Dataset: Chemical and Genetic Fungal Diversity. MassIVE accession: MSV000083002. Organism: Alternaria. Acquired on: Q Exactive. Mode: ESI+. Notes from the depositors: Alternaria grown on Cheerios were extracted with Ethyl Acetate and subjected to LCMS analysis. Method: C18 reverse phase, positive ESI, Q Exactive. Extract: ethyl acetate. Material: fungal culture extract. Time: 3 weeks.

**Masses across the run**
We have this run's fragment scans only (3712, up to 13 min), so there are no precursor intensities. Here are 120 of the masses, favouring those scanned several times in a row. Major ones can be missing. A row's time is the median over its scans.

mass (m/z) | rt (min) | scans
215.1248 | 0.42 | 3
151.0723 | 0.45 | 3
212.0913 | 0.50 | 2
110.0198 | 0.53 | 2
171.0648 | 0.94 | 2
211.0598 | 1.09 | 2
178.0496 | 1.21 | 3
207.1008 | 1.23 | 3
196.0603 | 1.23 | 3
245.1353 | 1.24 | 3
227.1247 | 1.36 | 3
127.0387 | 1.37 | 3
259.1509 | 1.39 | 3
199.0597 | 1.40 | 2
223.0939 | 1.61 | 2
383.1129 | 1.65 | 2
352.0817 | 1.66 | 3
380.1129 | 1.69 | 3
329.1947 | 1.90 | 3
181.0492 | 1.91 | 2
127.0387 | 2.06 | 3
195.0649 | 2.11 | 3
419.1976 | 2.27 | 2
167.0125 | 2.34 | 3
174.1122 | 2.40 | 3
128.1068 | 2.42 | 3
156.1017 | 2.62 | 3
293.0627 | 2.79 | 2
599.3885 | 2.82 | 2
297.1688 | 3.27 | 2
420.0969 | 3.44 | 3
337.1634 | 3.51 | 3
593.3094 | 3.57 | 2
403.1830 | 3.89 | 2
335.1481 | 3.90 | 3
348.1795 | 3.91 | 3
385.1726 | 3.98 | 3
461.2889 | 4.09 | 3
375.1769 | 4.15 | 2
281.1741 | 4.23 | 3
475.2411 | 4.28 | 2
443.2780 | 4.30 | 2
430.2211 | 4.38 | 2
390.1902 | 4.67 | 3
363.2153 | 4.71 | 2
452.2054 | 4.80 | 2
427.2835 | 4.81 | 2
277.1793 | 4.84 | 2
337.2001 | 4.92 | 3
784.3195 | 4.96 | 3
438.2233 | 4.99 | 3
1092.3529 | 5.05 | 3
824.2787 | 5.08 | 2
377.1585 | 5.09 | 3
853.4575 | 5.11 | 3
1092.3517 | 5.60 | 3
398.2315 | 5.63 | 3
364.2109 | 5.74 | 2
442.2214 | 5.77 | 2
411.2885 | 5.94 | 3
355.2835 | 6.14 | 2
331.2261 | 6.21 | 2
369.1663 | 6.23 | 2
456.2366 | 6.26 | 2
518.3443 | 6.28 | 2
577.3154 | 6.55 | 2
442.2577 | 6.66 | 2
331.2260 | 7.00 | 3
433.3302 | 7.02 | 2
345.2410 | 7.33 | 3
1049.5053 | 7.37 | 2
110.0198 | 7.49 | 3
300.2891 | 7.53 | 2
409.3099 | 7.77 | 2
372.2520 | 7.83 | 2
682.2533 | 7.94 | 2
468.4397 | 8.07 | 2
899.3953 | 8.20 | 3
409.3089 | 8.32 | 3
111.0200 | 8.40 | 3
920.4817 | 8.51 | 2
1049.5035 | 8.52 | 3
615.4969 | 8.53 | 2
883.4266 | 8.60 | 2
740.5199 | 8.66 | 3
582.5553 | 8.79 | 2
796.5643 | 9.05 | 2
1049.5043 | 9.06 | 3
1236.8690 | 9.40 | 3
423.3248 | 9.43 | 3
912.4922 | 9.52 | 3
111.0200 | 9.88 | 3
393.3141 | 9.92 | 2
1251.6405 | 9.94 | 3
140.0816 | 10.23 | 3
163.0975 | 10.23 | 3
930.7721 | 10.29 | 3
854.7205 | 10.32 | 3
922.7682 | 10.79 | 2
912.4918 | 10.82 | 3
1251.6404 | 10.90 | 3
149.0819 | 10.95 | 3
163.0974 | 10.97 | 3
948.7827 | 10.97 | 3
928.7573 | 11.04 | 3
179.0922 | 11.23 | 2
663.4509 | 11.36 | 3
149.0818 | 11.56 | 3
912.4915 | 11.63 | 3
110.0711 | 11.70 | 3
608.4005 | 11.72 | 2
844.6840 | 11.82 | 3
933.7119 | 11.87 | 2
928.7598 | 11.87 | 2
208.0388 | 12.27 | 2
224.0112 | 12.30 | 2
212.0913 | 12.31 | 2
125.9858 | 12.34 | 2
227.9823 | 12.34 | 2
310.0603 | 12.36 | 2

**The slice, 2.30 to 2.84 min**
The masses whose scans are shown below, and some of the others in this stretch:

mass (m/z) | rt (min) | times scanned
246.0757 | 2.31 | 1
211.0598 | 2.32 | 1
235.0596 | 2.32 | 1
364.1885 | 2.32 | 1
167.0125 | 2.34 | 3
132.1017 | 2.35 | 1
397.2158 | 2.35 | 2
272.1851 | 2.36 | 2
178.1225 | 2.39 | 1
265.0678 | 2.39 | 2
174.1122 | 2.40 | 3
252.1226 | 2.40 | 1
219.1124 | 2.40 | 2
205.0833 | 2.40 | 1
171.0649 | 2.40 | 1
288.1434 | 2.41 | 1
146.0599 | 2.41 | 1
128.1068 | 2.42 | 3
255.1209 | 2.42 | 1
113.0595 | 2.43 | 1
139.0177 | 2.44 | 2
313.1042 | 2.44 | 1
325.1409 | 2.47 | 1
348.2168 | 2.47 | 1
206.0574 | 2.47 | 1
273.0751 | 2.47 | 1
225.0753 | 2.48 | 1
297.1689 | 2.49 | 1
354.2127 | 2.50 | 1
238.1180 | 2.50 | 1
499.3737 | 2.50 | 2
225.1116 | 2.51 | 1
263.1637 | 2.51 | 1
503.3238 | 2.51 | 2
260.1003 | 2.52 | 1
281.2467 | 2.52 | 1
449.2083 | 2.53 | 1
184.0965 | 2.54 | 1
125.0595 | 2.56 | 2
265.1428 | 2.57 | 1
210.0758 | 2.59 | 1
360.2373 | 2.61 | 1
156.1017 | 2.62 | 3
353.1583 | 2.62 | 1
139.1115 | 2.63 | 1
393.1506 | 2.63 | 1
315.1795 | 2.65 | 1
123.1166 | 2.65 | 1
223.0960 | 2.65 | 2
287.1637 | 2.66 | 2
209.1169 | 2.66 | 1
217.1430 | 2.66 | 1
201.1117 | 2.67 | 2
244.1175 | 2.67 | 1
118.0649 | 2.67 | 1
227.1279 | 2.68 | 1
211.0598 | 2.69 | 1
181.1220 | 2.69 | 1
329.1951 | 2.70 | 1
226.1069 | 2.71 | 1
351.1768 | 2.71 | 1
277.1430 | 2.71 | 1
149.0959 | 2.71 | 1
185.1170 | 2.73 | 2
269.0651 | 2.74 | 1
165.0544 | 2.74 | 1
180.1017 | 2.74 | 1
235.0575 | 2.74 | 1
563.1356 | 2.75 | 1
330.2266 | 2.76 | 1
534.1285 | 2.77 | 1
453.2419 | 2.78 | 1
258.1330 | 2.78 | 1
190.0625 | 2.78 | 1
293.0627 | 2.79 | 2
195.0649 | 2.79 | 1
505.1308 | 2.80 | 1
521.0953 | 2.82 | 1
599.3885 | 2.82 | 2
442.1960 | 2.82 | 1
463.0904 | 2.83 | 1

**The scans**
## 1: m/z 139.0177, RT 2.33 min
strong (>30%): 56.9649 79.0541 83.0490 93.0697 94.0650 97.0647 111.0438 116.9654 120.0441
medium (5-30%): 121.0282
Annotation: No confident formula. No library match.

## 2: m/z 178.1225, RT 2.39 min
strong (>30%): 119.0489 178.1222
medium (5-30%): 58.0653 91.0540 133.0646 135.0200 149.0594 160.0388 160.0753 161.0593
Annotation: Ion formula C11H16NO+; adduct and structure open.
Peak formulas, by exact mass:
  178.1222 = C11H16NO+ (precursor)
  133.0646 = C9H9O+ (C2H7N lost)
  119.0489 = C8H7O+ (C3H9N lost)
  91.0540 = C7H7+ (C4H9NO lost)
  58.0653 = C3H8N+ (C8H8O lost)
Candidates for C11H16NO [M]+, with the chance of each:
  (2-formylphenyl)methyl-trimethylazanium, C[N+](C)(C)Cc1ccccc1C=O 0.25
  trimethyl(phenacyl)azanium, C[N+](C)(C)CC(=O)c1ccccc1 0.04
  (3-formylphenyl)methyl-trimethylazanium, C[N+](C)(C)Cc1cccc(C=O)c1 0.03
  other 0.68

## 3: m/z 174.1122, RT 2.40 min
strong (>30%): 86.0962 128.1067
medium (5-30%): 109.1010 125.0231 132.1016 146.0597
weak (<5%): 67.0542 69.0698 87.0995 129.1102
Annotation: [M+H]+ of N-acetyl-l-leucine (C8H15NO3); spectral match. CC(=O)NC(CC(C)C)C(=O)O The spectrum does not separate it from N-Acetyl-D-allo-isoleucine (CCC(C)C(N=C(C)O)C(=O)O). (Organic acids and derivatives / Carboxylic acids and derivatives).
Peak formulas, by exact mass:
  132.1016 = C6H14NO2+ (C2H2O lost)
  128.1067 = C7H14NO+ (CH2O2 lost)
  86.0962 = C5H12N+ (C3H4O3 lost)

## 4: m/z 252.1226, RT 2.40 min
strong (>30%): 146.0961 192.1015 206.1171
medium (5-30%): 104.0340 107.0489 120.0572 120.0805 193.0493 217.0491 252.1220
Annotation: Ion C13H18NO4+, likely [M+H]+ of C13H17NO4; structure open. Likely class: Carboxylic acids and derivatives.
Peak formulas, by exact mass:
  252.1220 = C13H18NO4+ (precursor)
  206.1171 = C12H16NO2+ (CH2O2 lost)
  193.0493 = C10H9O4+ (C3H9N lost)
  192.1015 = C11H14NO2+ (C2H4O2 lost)
  146.0961 = C10H12N+ (C3H6O4 lost)
  120.0805 = C8H10N+ (C5H8O4 lost)
  120.0572 = C8H8O+•
  107.0489 = C7H7O+ (C6H11NO3 lost)
  104.0340 = C3H6NO3+ (C10H12O lost)

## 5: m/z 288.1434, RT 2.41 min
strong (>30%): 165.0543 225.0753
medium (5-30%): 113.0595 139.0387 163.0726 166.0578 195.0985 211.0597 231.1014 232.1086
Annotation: Ion formula C13H22NO6+; adduct and structure open. A better scan would help confirm this.

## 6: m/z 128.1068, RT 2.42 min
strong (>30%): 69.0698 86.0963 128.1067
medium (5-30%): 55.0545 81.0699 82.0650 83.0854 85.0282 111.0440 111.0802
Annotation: Ion formula C7H14NO+; adduct and structure open.
Peak formulas, by exact mass:
  128.1067 = C7H14NO+ (precursor)
  111.0802 = C7H11O+ (NH3 lost)
  86.0963 = C5H12N+ (C2H2O lost)
  83.0854 = C6H11+ (CH3NO lost)
  82.0650 = C5H8N+ (C2H6O lost)
  81.0699 = C6H9+ (CH5NO lost)
  69.0698 = C5H9+ (C2H5NO lost)
  55.0545 = C4H7+ (C3H7NO lost)
Candidates, with the chance of each:
  3-Amino-5-methylhexanoic acid, CC(C)CC(N)CC(=O)O as [M+H-H2O]+ 0.24
  4-butylazetidin-2-one, CCCCC1CC(=O)N1 as [M+H]+ 0.05
  3-Amino-4-methylhexanoic acid, CCC(C)C(N)CC(=O)O as [M+H-H2O]+ 0.04
  4-(2-methylpropyl)azetidin-2-one, CC(C)CC1CC(=O)N1 as [M+H]+ 0.03
  other 0.64

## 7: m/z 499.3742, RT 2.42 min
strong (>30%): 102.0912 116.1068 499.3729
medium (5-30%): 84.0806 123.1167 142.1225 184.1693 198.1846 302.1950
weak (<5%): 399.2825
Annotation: Ion C27H51N2O6+, likely [M+H]+ of C27H50N2O6; structure open.
Peak formulas, by exact mass:
  499.3729 = C27H51N2O6+ (precursor)
  302.1950 = C15H28NO5+ (C12H23NO lost)
  198.1846 = C12H24NO+
  184.1693 = C11H22NO+
  142.1225 = C8H16NO+
  123.1167 = C9H15+
  116.1068 = C6H14NO+
  102.0912 = C5H12NO+
  84.0806 = C5H10N+

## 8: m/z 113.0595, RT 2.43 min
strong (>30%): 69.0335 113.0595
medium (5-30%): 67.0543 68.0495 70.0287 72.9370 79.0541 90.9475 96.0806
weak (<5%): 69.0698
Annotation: Ion formula C6H9O2+; adduct and structure open. May be an in-source fragment.
Peak formulas, by exact mass:
  113.0595 = C6H9O2+ (precursor)
  69.0698 = C5H9+ (CO2 lost)
  69.0335 = C4H5O+ (C2H4O lost)
  67.0543 = C5H7+ (CH2O2 lost)

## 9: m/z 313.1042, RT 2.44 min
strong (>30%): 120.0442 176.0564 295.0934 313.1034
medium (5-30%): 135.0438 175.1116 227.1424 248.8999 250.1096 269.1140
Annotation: Likely Pteroic acid, Nc1nc(O)c2nc(CNc3ccc(C(=O)O)cc3)cnc2n1 (C14H12N6O3, [M+H]+). Likely class: Pteridines and derivatives.
Peak formulas, by exact mass:
  313.1034 = C14H13N6O3+ (precursor)
  295.0934 = C14H11N6O2+ (H2O lost)
  269.1140 = C13H13N6O+ (CO2 lost)
  176.0564 = C7H6N5O+ (C7H7NO2 lost)
  135.0438 = C8H7O2+ (C6H6N6O lost)
  120.0442 = C7H6NO+ (C7H7N5O2 lost)
Candidates for C14H12N6O3 [M+H]+, with the chance of each:
  Pteroic acid, Nc1nc(O)c2nc(CNc3ccc(C(=O)O)cc3)cnc2n1 0.89
  other 0.11

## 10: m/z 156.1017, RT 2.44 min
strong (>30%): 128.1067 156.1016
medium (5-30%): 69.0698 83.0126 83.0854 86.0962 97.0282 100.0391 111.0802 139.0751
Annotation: Ion C8H14NO2+, likely [M+H]+ of C8H13NO2; structure open.
Peak formulas, by exact mass:
  156.1016 = C8H14NO2+ (precursor)
  139.0751 = C8H11O2+ (NH3 lost)
  128.1067 = C7H14NO+ (CO lost)
  111.0802 = C7H11O+ (CH3NO lost)
  100.0391 = C4H6NO2+ (C4H8 lost)
  97.0282 = C5H5O2+ (C3H9N lost)
  86.0962 = C5H12N+ (C3H2O2 lost)
  83.0854 = C6H11+ (C2H3NO2 lost)
  83.0126 = C4H3O2+ (C4H11N lost)
  69.0698 = C5H9+ (C3H5NO2 lost)
Candidates for C8H13NO2 [M+H]+, with the chance of each:
  Bemegride, CCC1(C)CC(=O)NC(=O)C1 0.09
  3-hydroxy-2-(2-methylpropyl)-1,2-dihydropyrrol-5-one, CC(C)CC1NC(=O)C=C1O 0.09
  3-butan-2-ylpyrrolidine-2,5-dione, CCC(C)C1CC(=O)NC1=O 0.09
  other 0.73

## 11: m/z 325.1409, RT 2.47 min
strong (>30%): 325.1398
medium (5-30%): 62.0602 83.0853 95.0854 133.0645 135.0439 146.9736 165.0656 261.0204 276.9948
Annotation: Ion formula C18H22NaO4+; adduct and structure open. This ion alone may not settle the call.

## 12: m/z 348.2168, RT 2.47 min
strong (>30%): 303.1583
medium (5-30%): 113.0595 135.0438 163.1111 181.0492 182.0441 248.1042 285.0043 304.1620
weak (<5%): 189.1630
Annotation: Ion formula C20H30NO4+; adduct and structure open.
Peak formulas, by exact mass:
  303.1583 = C18H23O4+ (C2H7N lost)
  248.1042 = C14H16O4+•
  189.1630 = C14H21+ (C6H9NO4 lost)
  182.0441 = C8H8NO4+ (C12H22 lost)
  181.0492 = C9H9O4+ (C11H21N lost)
  163.1111 = C11H15O+ (C9H15NO3 lost)
  135.0438 = C8H7O2+
  113.0595 = C6H9O2+

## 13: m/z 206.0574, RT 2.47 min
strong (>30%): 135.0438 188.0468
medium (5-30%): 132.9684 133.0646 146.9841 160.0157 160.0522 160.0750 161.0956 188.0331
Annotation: Tentative composition C8H13ClNO3+.
Peak formulas, by exact mass:
  188.0468 = C8H11ClNO2+ (H2O lost)
  160.0522 = C7H11ClNO+ (CH2O2 lost)
  160.0157 = C6H7ClNO2+ (C2H6O lost)
  146.9841 = C5H4ClO3+ (C3H9N lost)
  132.9684 = C4H2ClO3+ (C4H11N lost)

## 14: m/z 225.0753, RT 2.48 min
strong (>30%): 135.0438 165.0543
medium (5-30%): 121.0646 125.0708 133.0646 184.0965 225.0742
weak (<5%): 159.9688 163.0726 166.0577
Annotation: Ion C11H13O5+, likely [M+H]+ of C11H12O5; structure open.
Peak formulas, by exact mass:
  225.0742 = C11H13O5+ (precursor)
  165.0543 = C9H9O3+ (C2H4O2 lost)
  135.0438 = C8H7O2+ (C3H6O3 lost)
  133.0646 = C9H9O+ (C2H4O4 lost)
  121.0646 = C8H9O+ (C3H4O4 lost)

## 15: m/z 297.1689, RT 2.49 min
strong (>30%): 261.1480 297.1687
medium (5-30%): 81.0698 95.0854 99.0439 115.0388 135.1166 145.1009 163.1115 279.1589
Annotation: Ion formula C16H25O5+; adduct and structure open.
Peak formulas, by exact mass:
  297.1687 = C16H25O5+ (precursor)
  279.1589 = C16H23O4+ (H2O lost)
  261.1480 = C16H21O3+ (2 H2O lost)
  163.1115 = C11H15O+ (C5H10O4 lost)
  145.1009 = C11H13+ (C5H12O5 lost)
  135.1166 = C10H15+ (C6H10O5 lost)
  115.0388 = C5H7O3+ (C11H18O2 lost)
  99.0439 = C5H7O2+ (C11H18O3 lost)
  95.0854 = C7H11+
  81.0698 = C6H9+

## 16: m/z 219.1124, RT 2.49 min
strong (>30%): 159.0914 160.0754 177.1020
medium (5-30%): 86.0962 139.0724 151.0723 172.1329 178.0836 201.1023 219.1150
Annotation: Ion C12H15N2O2+, likely [M+H]+ of C12H14N2O2; structure open. Likely class: Indoles and derivatives.
Peak formulas, by exact mass:
  201.1023 = C12H13N2O+ (H2O lost)
  177.1020 = C10H13N2O+ (C2H2O lost)
  160.0754 = C10H10NO+ (C2H5NO lost)
  159.0914 = C10H11N2+ (C2H4O2 lost)

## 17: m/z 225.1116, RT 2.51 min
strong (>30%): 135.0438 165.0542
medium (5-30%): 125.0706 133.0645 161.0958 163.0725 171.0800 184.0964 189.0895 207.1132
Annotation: Ion C12H17O4+, likely [M+H]+ of C12H16O4; structure open.
Peak formulas, by exact mass:
  171.0800 = C12H11O+ (3 H2O lost)
  165.0542 = C9H9O3+ (C3H8O lost)
  161.0958 = C11H13O+ (CH2O2 + H2O lost)
  135.0438 = C8H7O2+ (C4H10O2 lost)
  133.0645 = C9H9O+ (C3H8O3 lost)
Candidates for C12H16O4 [M+H]+, with the chance of each:
  1-(1,3-Dihydro-4-hydroxy-1-isobenzofuran, CC(O)C(O)CC1OCc2c(O)cccc21 0.06
  Vaccinol L, CC(O)C(O)CCc1cccc(O)c1C=O 0.05
  other 0.89

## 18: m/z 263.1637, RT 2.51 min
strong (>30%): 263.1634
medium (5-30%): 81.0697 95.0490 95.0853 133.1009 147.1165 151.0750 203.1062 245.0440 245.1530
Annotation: Precursor ion composition C16H23O3+; no structure assigned.
Peak formulas, by exact mass:
  263.1634 = C16H23O3+ (precursor)
  245.1530 = C16H21O2+ (H2O lost)
  203.1062 = C13H15O2+ (C3H8O lost)
  151.0750 = C9H11O2+ (C7H12O lost)
  147.1165 = C11H15+ (C5H8O3 lost)
  133.1009 = C10H13+ (C6H10O3 lost)
  95.0853 = C7H11+ (C9H12O3 lost)
  95.0490 = C6H7O+ (C10H16O2 lost)
  81.0697 = C6H9+ (C10H14O3 lost)

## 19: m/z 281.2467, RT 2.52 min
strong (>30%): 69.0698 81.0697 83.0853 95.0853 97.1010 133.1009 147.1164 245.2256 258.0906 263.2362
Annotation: Ion formula C18H33O2+; adduct and structure open. Likely class: Fatty Acyls.
Peak formulas, by exact mass:
  263.2362 = C18H31O+ (H2O lost)
  245.2256 = C18H29+ (2 H2O lost)
  147.1164 = C11H15+
  133.1009 = C10H13+
  97.1010 = C7H13+ (C11H20O2 lost)
  95.0853 = C7H11+ (C11H22O2 lost)
  83.0853 = C6H11+ (C12H22O2 lost)
  81.0697 = C6H9+
  69.0698 = C5H9+

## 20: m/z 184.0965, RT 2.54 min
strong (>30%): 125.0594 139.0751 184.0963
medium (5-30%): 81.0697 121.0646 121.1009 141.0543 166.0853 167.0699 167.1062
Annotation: Ion formula C9H14NO3+; adduct and structure open.
Peak formulas, by exact mass:
  184.0963 = C9H14NO3+ (precursor)
  167.0699 = C9H11O3+ (NH3 lost)
  166.0853 = C9H12NO2+ (H2O lost)
  141.0543 = C7H9O3+ (C2H5N lost)
  139.0751 = C8H11O2+ (CH3NO lost)
  125.0594 = C7H9O2+ (C2H5NO lost)
  121.0646 = C8H9O+ (CH5NO2 lost)
  81.0697 = C6H9+ (C3H5NO3 lost)

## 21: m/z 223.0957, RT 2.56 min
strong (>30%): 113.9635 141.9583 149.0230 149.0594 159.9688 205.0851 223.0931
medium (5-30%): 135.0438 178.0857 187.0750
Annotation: Ion C12H15O4+, likely [M+H]+ of C12H14O4; structure open.
Peak formulas, by exact mass:
  205.0851 = C12H13O3+ (H2O lost)
  187.0750 = C12H11O2+ (2 H2O lost)
  149.0594 = C9H9O2+ (C3H6O2 lost)
  149.0230 = C8H5O3+ (C4H10O lost)
  135.0438 = C8H7O2+ (C4H8O2 lost)

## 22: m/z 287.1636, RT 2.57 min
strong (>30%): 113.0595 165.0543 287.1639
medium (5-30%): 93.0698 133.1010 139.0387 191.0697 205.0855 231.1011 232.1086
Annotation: Ion formula C18H23O3+; adduct and structure open.
Peak formulas, by exact mass:
  287.1639 = C18H23O3+ (precursor)
  232.1086 = C14H16O3+•
  231.1011 = C14H15O3+ (C4H8 lost)
  205.0855 = C12H13O3+ (C6H10 lost)
  191.0697 = C11H11O3+ (C7H12 lost)
  165.0543 = C9H9O3+ (C9H14 lost)
  139.0387 = C7H7O3+ (C11H16 lost)
  133.1010 = C10H13+ (C8H10O3 lost)
  113.0595 = C6H9O2+ (C12H14O lost)
  93.0698 = C7H9+ (C11H14O3 lost)

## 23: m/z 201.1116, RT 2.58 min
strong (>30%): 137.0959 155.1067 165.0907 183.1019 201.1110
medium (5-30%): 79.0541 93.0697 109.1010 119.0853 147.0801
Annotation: Ion formula C10H17O4+; adduct and structure open.
Peak formulas, by exact mass:
  201.1110 = C10H17O4+ (precursor)
  183.1019 = C10H15O3+ (H2O lost)
  165.0907 = C10H13O2+ (2 H2O lost)
  155.1067 = C9H15O2+ (CH2O2 lost)
  147.0801 = C10H11O+ (3 H2O lost)
  137.0959 = C9H13O+ (CH2O2 + H2O lost)
  119.0853 = C9H11+
  109.1010 = C8H13+ (C2H4O4 lost)
  93.0697 = C7H9+ (C3H8O4 lost)
  79.0541 = C6H7+ (C4H10O4 lost)

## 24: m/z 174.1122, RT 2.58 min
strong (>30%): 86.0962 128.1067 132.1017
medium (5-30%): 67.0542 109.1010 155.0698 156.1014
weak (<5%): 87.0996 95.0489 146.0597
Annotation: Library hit: N-acetyl-l-leucine; C8H15NO3; [M+H]+; CC(=O)NC(CC(C)C)C(=O)O. The spectrum does not separate it from N-Acetyl-D-allo-isoleucine (CCC(C)C(N=C(C)O)C(=O)O). Compound class: Organic acids and derivatives > Carboxylic acids and derivatives.
Peak formulas, by exact mass:
  156.1014 = C8H14NO2+ (H2O lost)
  132.1017 = C6H14NO2+ (C2H2O lost)
  128.1067 = C7H14NO+ (CH2O2 lost)
  86.0962 = C5H12N+ (C3H4O3 lost)

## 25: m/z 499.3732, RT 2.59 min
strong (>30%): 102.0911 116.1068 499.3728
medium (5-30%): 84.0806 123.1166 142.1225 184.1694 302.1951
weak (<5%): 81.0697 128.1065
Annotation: Ion C27H51N2O6+, likely [M+H]+ of C27H50N2O6; structure open.
Peak formulas, by exact mass:
  499.3728 = C27H51N2O6+ (precursor)
  302.1951 = C15H28NO5+ (C12H23NO lost)
  184.1694 = C11H22NO+
  142.1225 = C8H16NO+
  123.1166 = C9H15+
  116.1068 = C6H14NO+
  102.0911 = C5H12NO+
  84.0806 = C5H10N+

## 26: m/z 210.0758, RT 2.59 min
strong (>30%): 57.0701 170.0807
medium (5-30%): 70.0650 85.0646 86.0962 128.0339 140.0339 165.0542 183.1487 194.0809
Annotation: Tentative composition C10H12NO4+.
Peak formulas, by exact mass:
  165.0542 = C9H9O3+ (CH3NO lost)
  140.0339 = C6H6NO3+ (C4H6O lost)
  128.0339 = C5H6NO3+ (C5H6O lost)
  85.0646 = C5H9O+ (C5H3NO3 lost)
  70.0650 = C4H8N+ (C6H4O4 lost)
  57.0701 = C4H9+ (C6H3NO4 lost)

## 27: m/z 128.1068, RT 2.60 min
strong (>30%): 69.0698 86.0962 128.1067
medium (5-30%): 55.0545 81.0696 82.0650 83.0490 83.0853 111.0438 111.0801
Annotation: Ion formula C7H14NO+; adduct and structure open.
Peak formulas, by exact mass:
  128.1067 = C7H14NO+ (precursor)
  111.0801 = C7H11O+ (NH3 lost)
  86.0962 = C5H12N+ (C2H2O lost)
  83.0853 = C6H11+ (CH3NO lost)
  83.0490 = C5H7O+ (C2H7N lost)
  82.0650 = C5H8N+ (C2H6O lost)
  81.0696 = C6H9+ (CH5NO lost)
  69.0698 = C5H9+ (C2H5NO lost)
  55.0545 = C4H7+ (C3H7NO lost)

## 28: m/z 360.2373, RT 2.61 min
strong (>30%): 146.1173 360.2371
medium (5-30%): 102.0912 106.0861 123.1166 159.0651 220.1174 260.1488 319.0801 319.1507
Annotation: Ion C18H34NO6+, likely [M+H]+ of C18H33NO6; structure open. Likely class: Fatty Acyls.
Peak formulas, by exact mass:
  360.2371 = C18H34NO6+ (precursor)
  260.1488 = C12H22NO5+ (C6H12O lost)
  220.1174 = C9H18NO5+ (C9H16O lost)
  159.0651 = C7H11O4+
  146.1173 = C7H16NO2+
  123.1166 = C9H15+
  106.0861 = C4H12NO2+
  102.0912 = C5H12NO+
Candidates for C18H33NO6 [M+H]+, with the chance of each:
  COC(=O)CCC(=O)OCCOCCN1C(C)(C)CC(O)CC1(C)C (in silico) 0.13
  COC(=O)CCC(=O)OC1CC(C)(C)N(OCC(C)(C)O)C(C)(C)C1 0.07
  other 0.80

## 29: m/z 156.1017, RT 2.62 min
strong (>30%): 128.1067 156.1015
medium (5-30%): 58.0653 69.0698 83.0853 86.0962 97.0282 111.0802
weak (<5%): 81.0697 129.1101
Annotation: Ion formula C8H14NO2+; adduct and structure open.
Peak formulas, by exact mass:
  156.1015 = C8H14NO2+ (precursor)
  128.1067 = C7H14NO+ (CO lost)
  111.0802 = C7H11O+ (CH3NO lost)
  97.0282 = C5H5O2+ (C3H9N lost)
  86.0962 = C5H12N+ (C3H2O2 lost)
  83.0853 = C6H11+ (C2H3NO2 lost)
  81.0697 = C6H9+ (C2H5NO2 lost)
  69.0698 = C5H9+ (C3H5NO2 lost)
  58.0653 = C3H8N+ (C5H6O2 lost)

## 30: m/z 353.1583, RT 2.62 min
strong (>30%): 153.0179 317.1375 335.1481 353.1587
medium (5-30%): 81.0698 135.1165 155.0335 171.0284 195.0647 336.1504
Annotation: Ion C18H25O7+, likely [M+H]+ of C18H24O7; structure open.
Peak formulas, by exact mass:
  353.1587 = C18H25O7+ (precursor)
  335.1481 = C18H23O6+ (H2O lost)
  317.1375 = C18H21O5+ (2 H2O lost)
  195.0647 = C10H11O4+ (C8H14O3 lost)
  171.0284 = C7H7O5+ (C11H18O2 lost)
  155.0335 = C7H7O4+ (C11H18O3 lost)
  153.0179 = C7H5O4+
  135.1165 = C10H15+
  81.0698 = C6H9+

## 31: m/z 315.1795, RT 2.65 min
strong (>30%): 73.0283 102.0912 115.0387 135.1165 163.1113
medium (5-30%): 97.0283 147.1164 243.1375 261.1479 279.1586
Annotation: Ion formula C16H27O6+; adduct and structure open.
Peak formulas, by exact mass:
  279.1586 = C16H23O4+ (2 H2O lost)
  261.1479 = C16H21O3+ (3 H2O lost)
  243.1375 = C16H19O2+
  163.1113 = C11H15O+ (C5H12O5 lost)
  147.1164 = C11H15+ (C5H12O6 lost)
  135.1165 = C10H15+ (C6H12O6 lost)
  115.0387 = C5H7O3+
  97.0283 = C5H5O2+
  73.0283 = C3H5O2+

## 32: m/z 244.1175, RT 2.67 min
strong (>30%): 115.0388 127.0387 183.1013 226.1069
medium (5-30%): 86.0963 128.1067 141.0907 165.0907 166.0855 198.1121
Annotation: Ion formula C11H18NO5+; adduct and structure open.
Peak formulas, by exact mass:
  226.1069 = C11H16NO4+ (H2O lost)
  198.1121 = C10H16NO3+ (CH2O2 lost)
  183.1013 = C10H15O3+ (CH3NO2 lost)
  166.0855 = C9H12NO2+ (C2H6O3 lost)
  165.0907 = C10H13O2+ (CH5NO3 lost)
  141.0907 = C8H13O2+ (C3H5NO3 lost)
  128.1067 = C7H14NO+ (C4H4O4 lost)
  127.0387 = C6H7O3+ (C5H11NO2 lost)
  115.0388 = C5H7O3+ (C6H11NO2 lost)
  86.0963 = C5H12N+ (C6H6O5 lost)

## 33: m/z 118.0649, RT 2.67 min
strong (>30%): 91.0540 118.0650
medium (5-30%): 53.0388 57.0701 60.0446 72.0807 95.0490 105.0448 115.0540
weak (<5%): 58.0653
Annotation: Tentative composition C8H8N+.

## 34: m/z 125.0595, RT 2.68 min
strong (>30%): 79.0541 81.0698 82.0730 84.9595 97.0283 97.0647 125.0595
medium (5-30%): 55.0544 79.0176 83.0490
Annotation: Ion C7H9O2+, likely [M+H]+ of C7H8O2; structure open.
Peak formulas, by exact mass:
  125.0595 = C7H9O2+ (precursor)
  97.0647 = C6H9O+ (CO lost)
  97.0283 = C5H5O2+ (C2H4 lost)
  83.0490 = C5H7O+ (C2H2O lost)
  81.0698 = C6H9+ (CO2 lost)
  79.0541 = C6H7+ (CH2O2 lost)
  79.0176 = C5H3O+ (C2H6O lost)
  55.0544 = C4H7+ (C3H2O2 lost)

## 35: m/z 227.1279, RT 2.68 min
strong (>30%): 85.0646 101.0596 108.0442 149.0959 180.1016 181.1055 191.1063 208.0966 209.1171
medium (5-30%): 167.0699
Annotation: Losses from the precursor: H2O to 209.1171, 2 H2O to 191.1063. By mass alone: 149.0959 C10H13O+, 101.0596 C5H9O2+, 85.0646 C5H9O+. No confident formula. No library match.

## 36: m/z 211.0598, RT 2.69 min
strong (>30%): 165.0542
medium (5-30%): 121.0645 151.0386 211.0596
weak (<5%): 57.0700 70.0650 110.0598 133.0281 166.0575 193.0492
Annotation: Ion formula C10H11O5+; adduct and structure open.
Peak formulas, by exact mass:
  211.0596 = C10H11O5+ (precursor)
  193.0492 = C10H9O4+ (H2O lost)
  165.0542 = C9H9O3+ (CH2O2 lost)
  151.0386 = C8H7O3+ (C2H4O2 lost)
  133.0281 = C8H5O2+ (C2H6O3 lost)
  121.0645 = C8H9O+ (C2H2O4 lost)

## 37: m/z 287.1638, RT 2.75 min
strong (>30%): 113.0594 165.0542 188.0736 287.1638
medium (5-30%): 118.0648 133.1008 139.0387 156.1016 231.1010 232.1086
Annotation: Ion formula C18H23O3+; adduct and structure open.
Peak formulas, by exact mass:
  287.1638 = C18H23O3+ (precursor)
  232.1086 = C14H16O3+•
  231.1010 = C14H15O3+ (C4H8 lost)
  165.0542 = C9H9O3+ (C9H14 lost)
  139.0387 = C7H7O3+ (C11H16 lost)
  133.1008 = C10H13+ (C8H10O3 lost)
  113.0594 = C6H9O2+ (C12H14O lost)
Candidates, with the chance of each:
  COc1cc(C2C(C)C=CC3CC=CCC32)oc(=O)c1C as [M+H]+ (in silico) 0.07
  prosolanapyrone II, CC=CC=CCCCCC=Cc1cc(OC)c(CO)c(=O)o1 as [M+H-H2O]+ 0.05
  other 0.88

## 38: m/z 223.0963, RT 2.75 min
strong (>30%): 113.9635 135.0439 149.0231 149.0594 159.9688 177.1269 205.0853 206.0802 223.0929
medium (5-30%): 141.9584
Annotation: Ion C12H15O4+, likely [M+H]+ of C12H14O4; structure open.
Peak formulas, by exact mass:
  205.0853 = C12H13O3+ (H2O lost)
  149.0594 = C9H9O2+ (C3H6O2 lost)
  149.0231 = C8H5O3+ (C4H10O lost)
  135.0439 = C8H7O2+ (C4H8O2 lost)

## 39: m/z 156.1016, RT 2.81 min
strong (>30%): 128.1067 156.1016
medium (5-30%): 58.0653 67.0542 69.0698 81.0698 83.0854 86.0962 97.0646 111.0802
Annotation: C8H13NO2, [M+H]+: Bemegride or an isomer (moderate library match). CCC1(C)CC(=O)NC(=O)C1. Belongs to Organoheterocyclic compounds / Piperidines.
Peak formulas, by exact mass:
  156.1016 = C8H14NO2+ (precursor)
  128.1067 = C7H14NO+ (CO lost)
  111.0802 = C7H11O+ (CH3NO lost)
  97.0646 = C6H9O+ (C2H5NO lost)
  86.0962 = C5H12N+ (C3H2O2 lost)
  83.0854 = C6H11+ (C2H3NO2 lost)
  69.0698 = C5H9+ (C3H5NO2 lost)
  67.0542 = C5H7+ (C3H7NO2 lost)

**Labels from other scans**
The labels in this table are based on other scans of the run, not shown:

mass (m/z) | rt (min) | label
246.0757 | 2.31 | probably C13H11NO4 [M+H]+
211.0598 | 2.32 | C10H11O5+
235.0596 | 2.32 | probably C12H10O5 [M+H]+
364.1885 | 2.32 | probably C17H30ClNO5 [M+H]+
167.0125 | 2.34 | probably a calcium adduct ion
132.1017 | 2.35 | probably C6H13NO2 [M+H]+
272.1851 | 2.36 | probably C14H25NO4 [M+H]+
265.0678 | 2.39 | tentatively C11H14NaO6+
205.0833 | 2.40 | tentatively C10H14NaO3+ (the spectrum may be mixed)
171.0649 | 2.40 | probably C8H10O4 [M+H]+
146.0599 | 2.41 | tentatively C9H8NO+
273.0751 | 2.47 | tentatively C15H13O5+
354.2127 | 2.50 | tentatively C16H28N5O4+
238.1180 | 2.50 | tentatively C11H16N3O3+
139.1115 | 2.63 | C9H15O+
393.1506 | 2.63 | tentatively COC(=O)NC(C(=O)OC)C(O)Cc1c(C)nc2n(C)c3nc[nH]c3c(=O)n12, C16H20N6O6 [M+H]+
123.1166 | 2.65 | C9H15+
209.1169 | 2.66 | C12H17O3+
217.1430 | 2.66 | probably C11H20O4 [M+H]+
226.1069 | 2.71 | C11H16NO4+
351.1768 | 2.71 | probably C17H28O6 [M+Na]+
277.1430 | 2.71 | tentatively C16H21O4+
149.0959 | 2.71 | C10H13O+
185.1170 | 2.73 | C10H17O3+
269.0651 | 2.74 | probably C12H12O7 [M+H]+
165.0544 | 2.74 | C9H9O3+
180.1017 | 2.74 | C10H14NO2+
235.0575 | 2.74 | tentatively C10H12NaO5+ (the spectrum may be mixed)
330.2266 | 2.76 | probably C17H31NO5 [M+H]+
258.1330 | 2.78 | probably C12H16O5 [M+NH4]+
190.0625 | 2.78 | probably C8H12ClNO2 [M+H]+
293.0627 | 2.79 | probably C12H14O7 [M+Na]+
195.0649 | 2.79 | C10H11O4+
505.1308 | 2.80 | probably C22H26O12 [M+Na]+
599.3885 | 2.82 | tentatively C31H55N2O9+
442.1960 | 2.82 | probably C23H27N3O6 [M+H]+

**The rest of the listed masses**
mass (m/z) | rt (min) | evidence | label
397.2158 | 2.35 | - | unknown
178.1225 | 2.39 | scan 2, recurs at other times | C11H16NO+ (perhaps background, or a peak's tail)
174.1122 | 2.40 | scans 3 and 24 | putatively N-acetyl-l-leucine or an isomer, C8H15NO3 [M+H]+
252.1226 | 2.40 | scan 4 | probably C13H17NO4 [M+H]+
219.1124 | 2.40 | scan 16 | probably C12H14N2O2 [M+H]+
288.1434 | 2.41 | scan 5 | probably C13H22NO6+
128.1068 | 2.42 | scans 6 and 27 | C7H14NO+
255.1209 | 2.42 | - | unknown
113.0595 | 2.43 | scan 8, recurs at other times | C6H9O2+ (perhaps background, or a peak's tail)
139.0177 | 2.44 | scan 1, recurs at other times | unknown (perhaps background, or a peak's tail)
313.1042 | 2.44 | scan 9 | likely Pteroic acid, C14H12N6O3 [M+H]+
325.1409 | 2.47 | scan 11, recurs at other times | probably C18H22NaO4+ (perhaps background, or a peak's tail)
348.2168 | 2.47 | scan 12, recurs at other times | C20H30NO4+ (perhaps background, or a peak's tail)
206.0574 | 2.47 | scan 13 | tentatively C8H13ClNO3+
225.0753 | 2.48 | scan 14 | probably C11H12O5 [M+H]+
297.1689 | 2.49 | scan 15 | C16H25O5+
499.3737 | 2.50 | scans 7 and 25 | probably C27H50N2O6 [M+H]+
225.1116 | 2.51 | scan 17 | probably C12H16O4 [M+H]+
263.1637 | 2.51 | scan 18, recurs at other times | C16H23O3+ (perhaps background, or a peak's tail)
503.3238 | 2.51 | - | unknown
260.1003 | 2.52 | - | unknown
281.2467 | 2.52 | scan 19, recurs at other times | C18H33O2+ (perhaps background, or a peak's tail)
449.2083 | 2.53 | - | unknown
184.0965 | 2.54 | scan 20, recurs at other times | C9H14NO3+ (perhaps background, or a peak's tail)
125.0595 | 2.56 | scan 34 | probably C7H8O2 [M+H]+
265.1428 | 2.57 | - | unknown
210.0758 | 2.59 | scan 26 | tentatively C10H12NO4+
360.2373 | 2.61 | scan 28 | probably C18H33NO6 [M+H]+
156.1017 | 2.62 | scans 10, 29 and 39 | tentatively Bemegride or an isomer, C8H13NO2 [M+H]+
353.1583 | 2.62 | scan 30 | probably C18H24O7 [M+H]+
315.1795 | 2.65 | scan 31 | C16H27O6+
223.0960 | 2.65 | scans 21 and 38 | probably C12H14O4 [M+H]+
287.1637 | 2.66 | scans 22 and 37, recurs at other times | C18H23O3+ (perhaps background, or a peak's tail)
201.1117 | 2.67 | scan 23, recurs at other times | C10H17O4+ (perhaps background, or a peak's tail)
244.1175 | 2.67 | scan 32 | C11H18NO5+
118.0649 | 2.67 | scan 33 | tentatively C8H8N+
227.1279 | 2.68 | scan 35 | unknown
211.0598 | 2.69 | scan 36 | C10H11O5+
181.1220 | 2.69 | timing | probably [M+H-2H2O]+ of the molecule that gives 217.1430 (C11H20O4)
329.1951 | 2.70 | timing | probably [M+H]+ of the molecule that gives 351.1768 (C17H28O6)
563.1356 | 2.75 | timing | probably [2M+Na]+ of the molecule that gives 293.0627 (C12H14O7)
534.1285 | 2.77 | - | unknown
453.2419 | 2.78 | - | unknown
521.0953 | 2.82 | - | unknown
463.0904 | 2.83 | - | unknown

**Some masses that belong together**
- At 2.66 min, 2 masses probably come from one molecule, C11H20O4: 217.1430 [M+H]+ and 181.1220 [M+H-2H2O]+.
- At 2.71 min, 2 masses probably come from one molecule, C17H28O6: 351.1768 [M+Na]+ and 329.1951 [M+H]+.
- At 2.79 min, 2 masses probably come from one molecule, C12H14O7: 293.0627 [M+Na]+ and 563.1356 [2M+Na]+.